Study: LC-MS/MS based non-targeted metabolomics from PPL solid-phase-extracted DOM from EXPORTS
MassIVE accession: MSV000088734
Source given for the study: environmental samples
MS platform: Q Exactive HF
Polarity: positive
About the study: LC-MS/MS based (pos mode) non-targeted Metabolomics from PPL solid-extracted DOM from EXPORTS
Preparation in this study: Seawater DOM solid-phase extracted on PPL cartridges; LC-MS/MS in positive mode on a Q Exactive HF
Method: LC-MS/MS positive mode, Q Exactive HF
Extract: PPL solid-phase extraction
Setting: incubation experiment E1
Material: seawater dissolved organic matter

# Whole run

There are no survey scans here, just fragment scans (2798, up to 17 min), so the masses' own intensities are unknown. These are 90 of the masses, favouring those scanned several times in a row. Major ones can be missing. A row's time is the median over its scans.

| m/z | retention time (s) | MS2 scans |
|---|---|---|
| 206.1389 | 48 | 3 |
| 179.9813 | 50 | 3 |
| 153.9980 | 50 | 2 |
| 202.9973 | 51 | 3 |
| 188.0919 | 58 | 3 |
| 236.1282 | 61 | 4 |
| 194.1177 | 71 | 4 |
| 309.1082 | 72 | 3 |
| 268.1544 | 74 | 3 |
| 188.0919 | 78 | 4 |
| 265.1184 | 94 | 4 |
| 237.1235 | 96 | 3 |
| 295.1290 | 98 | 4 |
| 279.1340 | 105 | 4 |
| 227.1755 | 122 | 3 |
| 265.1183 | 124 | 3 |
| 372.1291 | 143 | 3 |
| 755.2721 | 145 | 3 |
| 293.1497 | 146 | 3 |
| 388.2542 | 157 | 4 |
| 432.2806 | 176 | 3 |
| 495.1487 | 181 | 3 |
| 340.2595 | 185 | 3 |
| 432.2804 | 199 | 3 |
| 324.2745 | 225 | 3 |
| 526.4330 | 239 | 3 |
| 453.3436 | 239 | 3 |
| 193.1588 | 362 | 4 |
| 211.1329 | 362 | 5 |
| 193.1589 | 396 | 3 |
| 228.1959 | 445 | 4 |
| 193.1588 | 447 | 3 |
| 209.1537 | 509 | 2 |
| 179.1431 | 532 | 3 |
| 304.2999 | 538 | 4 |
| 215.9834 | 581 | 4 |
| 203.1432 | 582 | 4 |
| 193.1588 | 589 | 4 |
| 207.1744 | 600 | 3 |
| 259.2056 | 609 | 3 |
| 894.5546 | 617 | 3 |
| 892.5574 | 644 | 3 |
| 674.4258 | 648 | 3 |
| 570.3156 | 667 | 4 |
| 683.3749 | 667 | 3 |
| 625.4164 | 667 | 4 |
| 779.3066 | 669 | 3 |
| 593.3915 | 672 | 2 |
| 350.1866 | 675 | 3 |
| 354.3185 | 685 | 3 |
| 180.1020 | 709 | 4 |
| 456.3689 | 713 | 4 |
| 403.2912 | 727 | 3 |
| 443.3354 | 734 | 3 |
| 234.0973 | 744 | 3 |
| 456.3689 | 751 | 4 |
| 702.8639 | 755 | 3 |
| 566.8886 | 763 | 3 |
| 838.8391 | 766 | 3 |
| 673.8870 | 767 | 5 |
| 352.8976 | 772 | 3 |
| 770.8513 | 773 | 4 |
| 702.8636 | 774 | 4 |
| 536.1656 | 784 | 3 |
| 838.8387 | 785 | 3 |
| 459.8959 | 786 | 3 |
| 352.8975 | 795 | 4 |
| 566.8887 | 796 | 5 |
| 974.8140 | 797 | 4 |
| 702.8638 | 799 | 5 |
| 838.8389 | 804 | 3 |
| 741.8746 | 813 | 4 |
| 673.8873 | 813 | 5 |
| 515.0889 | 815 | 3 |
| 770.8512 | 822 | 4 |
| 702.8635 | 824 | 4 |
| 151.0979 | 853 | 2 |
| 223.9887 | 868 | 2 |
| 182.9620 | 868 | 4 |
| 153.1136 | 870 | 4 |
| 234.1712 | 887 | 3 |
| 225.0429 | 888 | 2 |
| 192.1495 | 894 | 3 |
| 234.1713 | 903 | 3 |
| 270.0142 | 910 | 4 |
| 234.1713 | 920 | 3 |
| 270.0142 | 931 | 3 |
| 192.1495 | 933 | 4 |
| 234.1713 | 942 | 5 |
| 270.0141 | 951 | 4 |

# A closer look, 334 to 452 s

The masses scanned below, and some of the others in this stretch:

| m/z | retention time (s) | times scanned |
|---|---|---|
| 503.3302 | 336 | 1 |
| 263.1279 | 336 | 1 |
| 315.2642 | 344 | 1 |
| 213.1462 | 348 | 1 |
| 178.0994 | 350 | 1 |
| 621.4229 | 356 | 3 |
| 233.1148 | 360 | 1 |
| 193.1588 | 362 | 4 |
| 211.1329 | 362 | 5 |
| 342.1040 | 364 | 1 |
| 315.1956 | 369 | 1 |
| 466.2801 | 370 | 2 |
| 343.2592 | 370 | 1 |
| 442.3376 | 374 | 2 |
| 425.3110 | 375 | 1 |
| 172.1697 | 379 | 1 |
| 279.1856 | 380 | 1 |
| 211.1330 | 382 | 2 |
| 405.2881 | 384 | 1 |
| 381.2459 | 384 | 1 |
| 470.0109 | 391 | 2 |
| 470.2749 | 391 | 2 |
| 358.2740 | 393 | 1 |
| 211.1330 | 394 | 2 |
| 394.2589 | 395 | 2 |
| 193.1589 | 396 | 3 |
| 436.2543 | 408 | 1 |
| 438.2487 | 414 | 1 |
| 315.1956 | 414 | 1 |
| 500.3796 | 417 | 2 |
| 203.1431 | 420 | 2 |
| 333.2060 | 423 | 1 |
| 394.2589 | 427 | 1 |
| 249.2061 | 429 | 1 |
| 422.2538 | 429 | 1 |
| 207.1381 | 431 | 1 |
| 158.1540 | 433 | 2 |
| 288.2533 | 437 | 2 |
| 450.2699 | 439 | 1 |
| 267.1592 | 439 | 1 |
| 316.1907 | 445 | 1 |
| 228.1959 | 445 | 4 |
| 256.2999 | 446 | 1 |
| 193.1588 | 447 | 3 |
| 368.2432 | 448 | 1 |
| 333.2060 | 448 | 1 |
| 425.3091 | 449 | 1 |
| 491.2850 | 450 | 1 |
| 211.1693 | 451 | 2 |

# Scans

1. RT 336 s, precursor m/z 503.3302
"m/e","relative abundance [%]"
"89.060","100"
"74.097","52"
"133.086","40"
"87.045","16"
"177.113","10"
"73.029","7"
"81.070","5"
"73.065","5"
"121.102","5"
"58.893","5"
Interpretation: Small ions: 133.086 C6H13O3+, 89.060 C4H9O2+, 87.045 C4H7O2+, 81.070 C6H9+, 74.097 C4H12N+, 73.065 C4H9O+, 73.029 C3H5O2+. Often a marker: 133.086 (polyethylene glycol unit), 89.060 (polyethylene glycol unit); isomers are possible. Tentative formulas, best first: C23H48N2NaO8+, score 0.12. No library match.

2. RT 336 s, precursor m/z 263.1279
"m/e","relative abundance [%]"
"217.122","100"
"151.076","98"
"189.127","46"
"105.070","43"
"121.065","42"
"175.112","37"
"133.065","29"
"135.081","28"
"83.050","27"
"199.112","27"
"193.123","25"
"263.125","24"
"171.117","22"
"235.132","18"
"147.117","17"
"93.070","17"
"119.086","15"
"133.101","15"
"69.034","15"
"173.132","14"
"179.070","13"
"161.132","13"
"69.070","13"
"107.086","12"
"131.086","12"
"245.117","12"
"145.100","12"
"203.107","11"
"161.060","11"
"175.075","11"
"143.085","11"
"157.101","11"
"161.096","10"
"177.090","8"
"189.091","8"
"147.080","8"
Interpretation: Ion formula C15H19O4+; adduct and structure open.
Peaks:
- 245.117: C15H17O3+ (loss of H2O)
- 217.122: C14H17O2+ (loss of CH2O2)
- 203.107: C13H15O2+ (loss of C2H4O2)
- 199.112: C14H15O+ (loss of CH2O2 + H2O)
- 193.123: C12H17O2+ (loss of C3H2O2)
- 189.127: C13H17O+ (loss of C2H2O3)
- 189.091: C12H13O2+ (loss of C3H6O2)
- 179.070: C10H11O3+ (loss of C5H8O)
- 175.112: C12H15O+ (loss of C3H4O3)
- 175.075: C11H11O2+ (loss of C4H8O2)
- 173.132: C13H17+ (loss of C2H2O4)
- 171.117: C13H15+ (loss of C2H4O4)
- 161.132: C12H17+
- 161.096: C11H13O+
- 161.060: C10H9O2+
- 157.101: C12H13+
- 151.076: C9H11O2+
- 147.117: C11H15+
- 147.080: C10H11O+
- 143.085: C11H11+
- 135.081: C9H11O+
- 133.101: C10H13+
- 133.065: C9H9O+
- 131.086: C10H11+
- 121.065: C8H9O+
- 119.086: C9H11+
- 107.086: C8H11+
- 105.070: C8H9+
- 93.070: C7H9+
- 83.050: C5H7O+
- 69.070: C5H9+
- 69.034: C4H5O+

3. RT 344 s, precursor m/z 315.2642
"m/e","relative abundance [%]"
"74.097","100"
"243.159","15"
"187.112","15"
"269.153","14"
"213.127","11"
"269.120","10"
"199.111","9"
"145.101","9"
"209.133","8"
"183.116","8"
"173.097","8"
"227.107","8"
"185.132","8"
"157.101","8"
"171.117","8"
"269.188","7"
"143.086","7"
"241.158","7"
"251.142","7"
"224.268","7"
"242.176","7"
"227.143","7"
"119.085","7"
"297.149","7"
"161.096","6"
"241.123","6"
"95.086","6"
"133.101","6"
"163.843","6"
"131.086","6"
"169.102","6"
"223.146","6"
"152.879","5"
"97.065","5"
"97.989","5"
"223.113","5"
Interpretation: Best ion formula, uncertain: C17H35N2O3+. The call may need more than this one scan.
Peaks:
- 242.176: C13H24NO3+ (loss of C4H11N)
- 173.097: C12H13O+
- 171.117: C13H15+
- 169.102: C13H13+
- 161.096: C11H13O+
- 157.101: C12H13+
- 145.101: C11H13+
- 143.086: C11H11+
- 133.101: C10H13+
- 131.086: C10H11+
- 119.085: C9H11+
- 97.065: C6H9O+
- 95.086: C7H11+
- 74.097: C4H12N+
Candidates for C17H34N2O3 [M+H]+, with the chance of each:
- 2-[3-(decanoylamino)propyl-dimethylazaniumyl]acetate, CCCCCCCCCC(=O)NCCC[N+](C)(C)CC(=O)[O-] 33%
- none of these 67%

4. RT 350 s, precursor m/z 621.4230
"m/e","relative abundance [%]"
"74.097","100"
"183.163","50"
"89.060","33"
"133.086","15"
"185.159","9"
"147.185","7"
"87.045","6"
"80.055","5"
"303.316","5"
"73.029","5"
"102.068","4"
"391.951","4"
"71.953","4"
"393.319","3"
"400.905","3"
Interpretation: Small ions: 133.086 C6H13O3+, 89.060 C4H9O2+, 87.045 C4H7O2+, 74.097 C4H12N+. Often a marker: 89.060 (polyethylene glycol unit); isomers are possible. Formula: undetermined. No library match.

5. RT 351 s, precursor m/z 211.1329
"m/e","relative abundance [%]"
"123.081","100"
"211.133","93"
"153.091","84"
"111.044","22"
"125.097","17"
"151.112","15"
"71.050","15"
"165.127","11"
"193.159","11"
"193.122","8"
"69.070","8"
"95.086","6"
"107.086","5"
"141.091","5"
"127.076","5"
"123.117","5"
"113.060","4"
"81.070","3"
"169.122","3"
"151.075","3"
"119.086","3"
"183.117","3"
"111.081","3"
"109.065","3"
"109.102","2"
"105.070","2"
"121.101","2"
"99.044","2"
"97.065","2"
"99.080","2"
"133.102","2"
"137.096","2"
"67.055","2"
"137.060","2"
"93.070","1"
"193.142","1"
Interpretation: Ion formula C12H19O3+; adduct and structure open.
Peaks:
- 211.133: precursor
- 193.122: C12H17O2+ (loss of H2O)
- 165.127: C11H17O+ (loss of CH2O2)
- 153.091: C9H13O2+ (loss of C3H6O)
- 151.112: C10H15O+ (loss of C2H4O2)
- 141.091: C8H13O2+ (loss of C4H6O)
- 127.076: C7H11O2+ (loss of C5H8O)
- 125.097: C8H13O+ (loss of C4H6O2)
- 123.117: C9H15+ (loss of C3H4O3)
- 123.081: C8H11O+ (loss of C4H8O2)
- 113.060: C6H9O2+ (loss of C6H10O)
- 111.044: C6H7O2+
- 107.086: C8H11+
- 95.086: C7H11+
- 71.050: C4H7O+
- 69.070: C5H9+

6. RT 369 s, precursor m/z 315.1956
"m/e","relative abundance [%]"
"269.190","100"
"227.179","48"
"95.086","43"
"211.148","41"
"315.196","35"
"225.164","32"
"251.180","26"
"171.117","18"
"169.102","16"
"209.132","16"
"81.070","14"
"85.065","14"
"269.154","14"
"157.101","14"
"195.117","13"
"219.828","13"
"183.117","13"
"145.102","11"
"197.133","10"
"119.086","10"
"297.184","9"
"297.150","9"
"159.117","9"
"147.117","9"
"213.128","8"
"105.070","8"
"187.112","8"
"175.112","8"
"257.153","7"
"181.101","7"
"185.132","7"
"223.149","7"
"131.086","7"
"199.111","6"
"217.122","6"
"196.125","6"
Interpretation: Ion formula C20H27O3+; adduct and structure open.
Peaks:
- 315.196: precursor
- 269.154: C18H21O2+ (loss of C2H6O)
- 251.180: C19H23+ (loss of CH2O2 + H2O)
- 227.179: C17H23+ (loss of C3H4O3)
- 225.164: C17H21+ (loss of C3H6O3)
- 223.149: C17H19+ (loss of C3H8O3)
- 213.128: C15H17O+
- 211.148: C16H19+
- 209.132: C16H17+
- 199.111: C14H15O+
- 197.133: C15H17+
- 195.117: C15H15+
- 187.112: C13H15O+
- 183.117: C14H15+
- 181.101: C14H13+
- 175.112: C12H15O+
- 171.117: C13H15+
- 169.102: C13H13+
- 159.117: C12H15+
- 157.101: C12H13+
- 147.117: C11H15+
- 145.102: C11H13+
- 131.086: C10H11+
- 119.086: C9H11+
- 105.070: C8H9+
- 95.086: C7H11+
- 85.065: C5H9O+
- 81.070: C6H9+

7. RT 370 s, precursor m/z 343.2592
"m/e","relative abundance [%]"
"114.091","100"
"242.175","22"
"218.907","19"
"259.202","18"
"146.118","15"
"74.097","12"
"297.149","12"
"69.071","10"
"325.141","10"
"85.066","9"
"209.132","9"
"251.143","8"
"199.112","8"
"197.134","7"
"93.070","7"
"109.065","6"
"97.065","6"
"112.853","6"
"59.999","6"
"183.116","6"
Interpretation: Likely formula C18H34N2O4 ([M+H]+, ion C18H35N2O4+).
Peaks:
- 259.202: C13H27N2O3+ (loss of C5H8O)
- 242.175: C13H24NO3+
- 197.134: C15H17+
- 183.116: C14H15+
- 146.118: C7H16NO2+
- 114.091: C6H12NO+
- 109.065: C7H9O+
- 97.065: C6H9O+
- 93.070: C7H9+
- 85.066: C5H9O+
- 74.097: C4H12N+
- 69.071: C5H9+
Candidates for C18H34N2O4 [M+H]+, with the chance of each:
- CC(=O)NCCCCNC(=O)CCCCCCCCCCC(=O)O (in silico) 14%
- none of these 86%

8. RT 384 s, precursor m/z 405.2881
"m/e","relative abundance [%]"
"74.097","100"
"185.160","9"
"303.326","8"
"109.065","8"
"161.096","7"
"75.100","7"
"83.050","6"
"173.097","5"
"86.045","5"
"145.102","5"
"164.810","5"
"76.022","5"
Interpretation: Small ions: 109.065 C7H9O+, 83.050 C5H7O+, 74.097 C4H12N+. Formula: undetermined. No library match.

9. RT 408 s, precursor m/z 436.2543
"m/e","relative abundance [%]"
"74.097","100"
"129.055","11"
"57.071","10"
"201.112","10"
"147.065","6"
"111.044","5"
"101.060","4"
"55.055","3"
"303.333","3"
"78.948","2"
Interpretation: Best ion formula, uncertain: C20H38NO9+. This scan alone may not settle the call.
Peaks:
- 201.112: C10H17O4+
- 147.065: C6H11O4+
- 129.055: C6H9O3+
- 111.044: C6H7O2+
- 101.060: C5H9O2+
- 57.071: C4H9+

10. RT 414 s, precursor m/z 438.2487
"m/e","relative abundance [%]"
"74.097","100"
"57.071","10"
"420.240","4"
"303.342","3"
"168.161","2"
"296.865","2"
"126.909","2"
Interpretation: Best ion formula, uncertain: C23H36NO7+.
Peaks:
- 420.240: C23H34NO6+ (loss of H2O)
- 74.097: C4H12N+
- 57.071: C4H9+

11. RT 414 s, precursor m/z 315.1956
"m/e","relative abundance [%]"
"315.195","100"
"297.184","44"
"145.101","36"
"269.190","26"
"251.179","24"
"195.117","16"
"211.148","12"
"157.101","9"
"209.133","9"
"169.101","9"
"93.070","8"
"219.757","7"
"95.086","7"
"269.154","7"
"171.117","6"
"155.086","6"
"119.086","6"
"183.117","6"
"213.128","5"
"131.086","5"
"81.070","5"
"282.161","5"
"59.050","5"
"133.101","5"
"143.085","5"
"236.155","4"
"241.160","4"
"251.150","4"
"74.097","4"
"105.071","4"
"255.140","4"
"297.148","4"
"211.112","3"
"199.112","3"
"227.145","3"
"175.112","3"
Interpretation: Ion formula C20H27O3+; adduct and structure open. Class: Prenol lipids.
Peaks:
- 315.195: precursor
- 269.190: C19H25O+ (loss of CH2O2)
- 269.154: C18H21O2+ (loss of C2H6O)
- 255.140: C17H19O2+ (loss of C3H8O)
- 251.179: C19H23+ (loss of CH2O2 + H2O)
- 241.160: C17H21O+ (loss of C3H6O2)
- 227.145: C16H19O+ (loss of C4H8O2)
- 213.128: C15H17O+
- 211.148: C16H19+
- 211.112: C15H15O+
- 209.133: C16H17+
- 199.112: C14H15O+
- 195.117: C15H15+
- 183.117: C14H15+
- 175.112: C12H15O+
- 171.117: C13H15+
- 169.101: C13H13+
- 157.101: C12H13+
- 155.086: C12H11+
- 145.101: C11H13+
- 143.085: C11H11+
- 133.101: C10H13+
- 131.086: C10H11+
- 119.086: C9H11+
- 105.071: C8H9+
- 95.086: C7H11+
- 93.070: C7H9+
- 81.070: C6H9+
- 59.050: C3H7O+
Candidates, with the chance of each:
- CC(C)(O)c1ccc2c(c1)C(O)CC1C(C)(C(=O)O)CCCC21C as [M+H-H2O]+ 27%
- 15-Hydroxy-6-en-dehydroabietic acid, CC(C)(O)c1ccc2c(c1)C=CC1C(C)(C(=O)O)CCCC21C as [M+H]+ 4%
- CC(C)(O)c1ccc2c(c1)CCC1C(C)(C(=O)O)CCC(O)C21C as [M+H-H2O]+ 3%
- none of these 66%

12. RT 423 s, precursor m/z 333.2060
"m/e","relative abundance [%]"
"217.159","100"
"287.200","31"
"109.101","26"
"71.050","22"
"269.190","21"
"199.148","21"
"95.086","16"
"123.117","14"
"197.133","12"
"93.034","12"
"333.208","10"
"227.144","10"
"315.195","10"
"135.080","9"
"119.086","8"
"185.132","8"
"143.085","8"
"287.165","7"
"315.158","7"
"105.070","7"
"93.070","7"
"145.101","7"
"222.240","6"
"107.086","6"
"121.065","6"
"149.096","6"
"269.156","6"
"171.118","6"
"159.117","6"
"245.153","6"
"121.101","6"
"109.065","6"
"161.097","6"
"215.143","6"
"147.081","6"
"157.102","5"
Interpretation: Likely formula C20H28O4 ([M+H]+, ion C20H29O4+).
Peaks:
- 333.208: precursor
- 315.195: C20H27O3+ (loss of H2O)
- 287.165: C18H23O3+ (loss of C2H6O)
- 269.190: C19H25O+ (loss of CH2O2 + H2O)
- 227.144: C16H19O+
- 217.159: C15H21O+
- 215.143: C15H19O+
- 199.148: C15H19+
- 197.133: C15H17+
- 185.132: C14H17+
- 171.118: C13H15+
- 161.097: C11H13O+
- 159.117: C12H15+
- 157.102: C12H13+
- 149.096: C10H13O+
- 147.081: C10H11O+
- 145.101: C11H13+
- 143.085: C11H11+
- 135.080: C9H11O+
- 123.117: C9H15+
- 121.101: C9H13+
- 121.065: C8H9O+
- 119.086: C9H11+
- 109.101: C8H13+
- 109.065: C7H9O+
- 107.086: C8H11+
- 105.070: C8H9+
- 95.086: C7H11+
- 93.070: C7H9+
- 93.034: C6H5O+
- 71.050: C4H7O+

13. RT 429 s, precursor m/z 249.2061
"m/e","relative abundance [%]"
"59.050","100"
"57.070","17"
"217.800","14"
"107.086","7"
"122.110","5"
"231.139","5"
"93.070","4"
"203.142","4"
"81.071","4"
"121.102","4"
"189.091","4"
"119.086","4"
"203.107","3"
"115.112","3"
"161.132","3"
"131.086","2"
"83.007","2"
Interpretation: Likely formula C13H28O4 ([M+H]+, ion C13H29O4+). Class: Organooxygen compounds.
Peaks:
- 107.086: C8H11+
- 93.070: C7H9+
- 81.071: C6H9+
- 59.050: C3H7O+
- 57.070: C4H9+

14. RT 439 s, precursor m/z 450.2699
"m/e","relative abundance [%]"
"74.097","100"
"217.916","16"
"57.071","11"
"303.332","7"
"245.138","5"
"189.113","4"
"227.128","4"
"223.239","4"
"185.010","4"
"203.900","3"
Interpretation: Small ions: 74.097 C4H12N+. Tentative formulas, best first: C21H40NO9+, score 0.45. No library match.

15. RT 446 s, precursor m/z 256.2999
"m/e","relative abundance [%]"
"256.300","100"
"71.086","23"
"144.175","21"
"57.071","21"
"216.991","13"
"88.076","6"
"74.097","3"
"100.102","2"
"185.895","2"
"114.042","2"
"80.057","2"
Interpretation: Ion formula C17H38N+; adduct and structure open. Class: Organonitrogen compounds.
Peaks:
- 256.300: precursor
- 144.175: C9H22N+
- 74.097: C4H12N+
- 71.086: C5H11+
- 57.071: C4H9+

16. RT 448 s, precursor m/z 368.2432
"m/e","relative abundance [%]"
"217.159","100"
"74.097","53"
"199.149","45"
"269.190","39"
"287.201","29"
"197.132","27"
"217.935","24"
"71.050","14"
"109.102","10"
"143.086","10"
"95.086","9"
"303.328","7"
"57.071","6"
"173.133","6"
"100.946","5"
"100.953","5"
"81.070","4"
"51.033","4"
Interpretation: Level 4: C20H34NO5+.
Peaks:
- 287.201: C19H27O2+
- 269.190: C19H25O+
- 217.159: C15H21O+
- 199.149: C15H19+
- 197.132: C15H17+
- 173.133: C13H17+
- 143.086: C11H11+
- 109.102: C8H13+
- 95.086: C7H11+
- 81.070: C6H9+
- 74.097: C4H12N+
- 71.050: C4H7O+
- 57.071: C4H9+

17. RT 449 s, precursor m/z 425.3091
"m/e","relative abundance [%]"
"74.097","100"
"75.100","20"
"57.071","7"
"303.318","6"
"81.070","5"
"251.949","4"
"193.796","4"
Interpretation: Ion formula C24H42NO5+; adduct and structure open. What was isolated is the M+1 isotope of that ion.

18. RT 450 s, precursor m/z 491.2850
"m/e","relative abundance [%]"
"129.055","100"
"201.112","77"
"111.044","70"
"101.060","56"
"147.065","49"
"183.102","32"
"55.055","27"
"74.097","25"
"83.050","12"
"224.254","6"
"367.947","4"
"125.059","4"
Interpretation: [M+H]+ of C24H42O10, probably O=C(CCCCC(=O)OCCCCOC(=O)CCCCC(=O)OCCCCO)OCCCCO. Class: Carboxylic acids and derivatives.
Peaks:
- 201.112: C10H17O4+ (piece *C(=O)CCCCC(=O)OCCCCO)
- 183.102: C10H15O3+
- 147.065: C6H11O4+
- 129.055: C6H9O3+
- 111.044: C6H7O2+
- 101.060: C5H9O2+
- 83.050: C5H7O+
- 55.055: C4H7+
Candidates for C24H42O10 [M+H]+, with the chance of each:
- O=C(CCCCC(=O)OCCCCOC(=O)CCCCC(=O)OCCCCO)OCCCCO 71%
- none of these 29%

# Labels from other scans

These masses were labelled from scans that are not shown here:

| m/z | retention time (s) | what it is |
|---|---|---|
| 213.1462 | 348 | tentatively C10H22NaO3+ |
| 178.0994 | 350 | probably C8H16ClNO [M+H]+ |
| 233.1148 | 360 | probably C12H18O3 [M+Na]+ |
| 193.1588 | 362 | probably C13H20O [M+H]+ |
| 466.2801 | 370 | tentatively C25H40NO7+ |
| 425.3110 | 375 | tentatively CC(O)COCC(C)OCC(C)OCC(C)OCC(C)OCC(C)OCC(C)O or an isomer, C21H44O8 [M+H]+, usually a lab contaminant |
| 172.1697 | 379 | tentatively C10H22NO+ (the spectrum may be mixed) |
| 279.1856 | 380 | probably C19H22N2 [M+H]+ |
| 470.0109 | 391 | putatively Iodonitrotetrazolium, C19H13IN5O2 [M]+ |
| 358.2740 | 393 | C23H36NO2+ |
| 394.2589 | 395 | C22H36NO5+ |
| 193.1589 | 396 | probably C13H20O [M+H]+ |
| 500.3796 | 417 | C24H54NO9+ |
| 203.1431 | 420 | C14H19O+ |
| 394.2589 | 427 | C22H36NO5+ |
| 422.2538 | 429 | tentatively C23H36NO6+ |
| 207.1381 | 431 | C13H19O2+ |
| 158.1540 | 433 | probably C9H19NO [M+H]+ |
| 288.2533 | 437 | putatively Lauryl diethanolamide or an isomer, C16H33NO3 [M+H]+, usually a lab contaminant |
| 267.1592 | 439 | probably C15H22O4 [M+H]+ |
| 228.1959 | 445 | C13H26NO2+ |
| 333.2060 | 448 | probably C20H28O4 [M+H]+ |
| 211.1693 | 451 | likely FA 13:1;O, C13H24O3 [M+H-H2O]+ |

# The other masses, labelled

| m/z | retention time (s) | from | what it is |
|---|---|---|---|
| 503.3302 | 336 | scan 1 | unknown |
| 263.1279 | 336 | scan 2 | C15H19O4+ |
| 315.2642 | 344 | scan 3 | tentatively C17H35N2O3+ |
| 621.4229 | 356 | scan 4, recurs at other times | unknown (perhaps background, or a peak's tail) |
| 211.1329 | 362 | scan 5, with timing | probably [M+H]+ of the molecule that gives 233.1148 (C12H18O3) |
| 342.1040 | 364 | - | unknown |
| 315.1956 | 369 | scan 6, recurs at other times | C20H27O3+ (perhaps background, or a peak's tail) |
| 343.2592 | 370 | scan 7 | probably C18H34N2O4 [M+H]+ |
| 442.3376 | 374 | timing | probably [M+NH4]+ of the molecule that gives 425.3110 (tentatively CC(O)COCC(C)OCC(C)OCC(C)OCC(C)OCC(C)OCC(C)O or an isomer), usually a lab contaminant |
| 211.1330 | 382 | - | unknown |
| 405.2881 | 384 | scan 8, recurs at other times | unknown (perhaps background, or a peak's tail) |
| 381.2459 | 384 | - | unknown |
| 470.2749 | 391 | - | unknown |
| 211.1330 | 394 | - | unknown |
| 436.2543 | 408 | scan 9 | tentatively C20H38NO9+ |
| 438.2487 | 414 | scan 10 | tentatively C23H36NO7+ |
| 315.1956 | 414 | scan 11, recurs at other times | C20H27O3+ (perhaps background, or a peak's tail) |
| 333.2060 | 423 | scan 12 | probably C20H28O4 [M+H]+ |
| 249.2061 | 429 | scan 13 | probably C13H28O4 [M+H]+ |
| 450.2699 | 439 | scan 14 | unknown |
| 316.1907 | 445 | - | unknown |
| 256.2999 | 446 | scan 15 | C17H38N+ |
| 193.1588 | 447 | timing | probably [M+H-2H2O]+ of the molecule that gives 211.1693 (likely FA 13:1;O) |
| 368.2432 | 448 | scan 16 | C20H34NO5+ |
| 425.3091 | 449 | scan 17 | perhaps an isotope peak of C24H42NO5+ |
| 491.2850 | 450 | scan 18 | likely O=C(CCCCC(=O)OCCCCOC(=O)CCCCC(=O)OCCCCO)OCCCCO, C24H42O10 [M+H]+, usually a lab contaminant |

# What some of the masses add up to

- At 360 s, 2 masses probably come from one molecule, C12H18O3: 233.1148 [M+Na]+ and 211.1329 [M+H]+.
- At 375 s, 2 masses probably come from one molecule, tentatively CC(O)COCC(C)OCC(C)OCC(C)OCC(C)OCC(C)OCC(C)O or an isomer (C21H44O8), usually a lab contaminant: 425.3110 [M+H]+ and 442.3376 [M+NH4]+.
- At 451 s, 2 masses probably come from one molecule, likely FA 13:1;O (C13H24O3): 211.1693 [M+H-H2O]+ and 193.1588 [M+H-2H2O]+.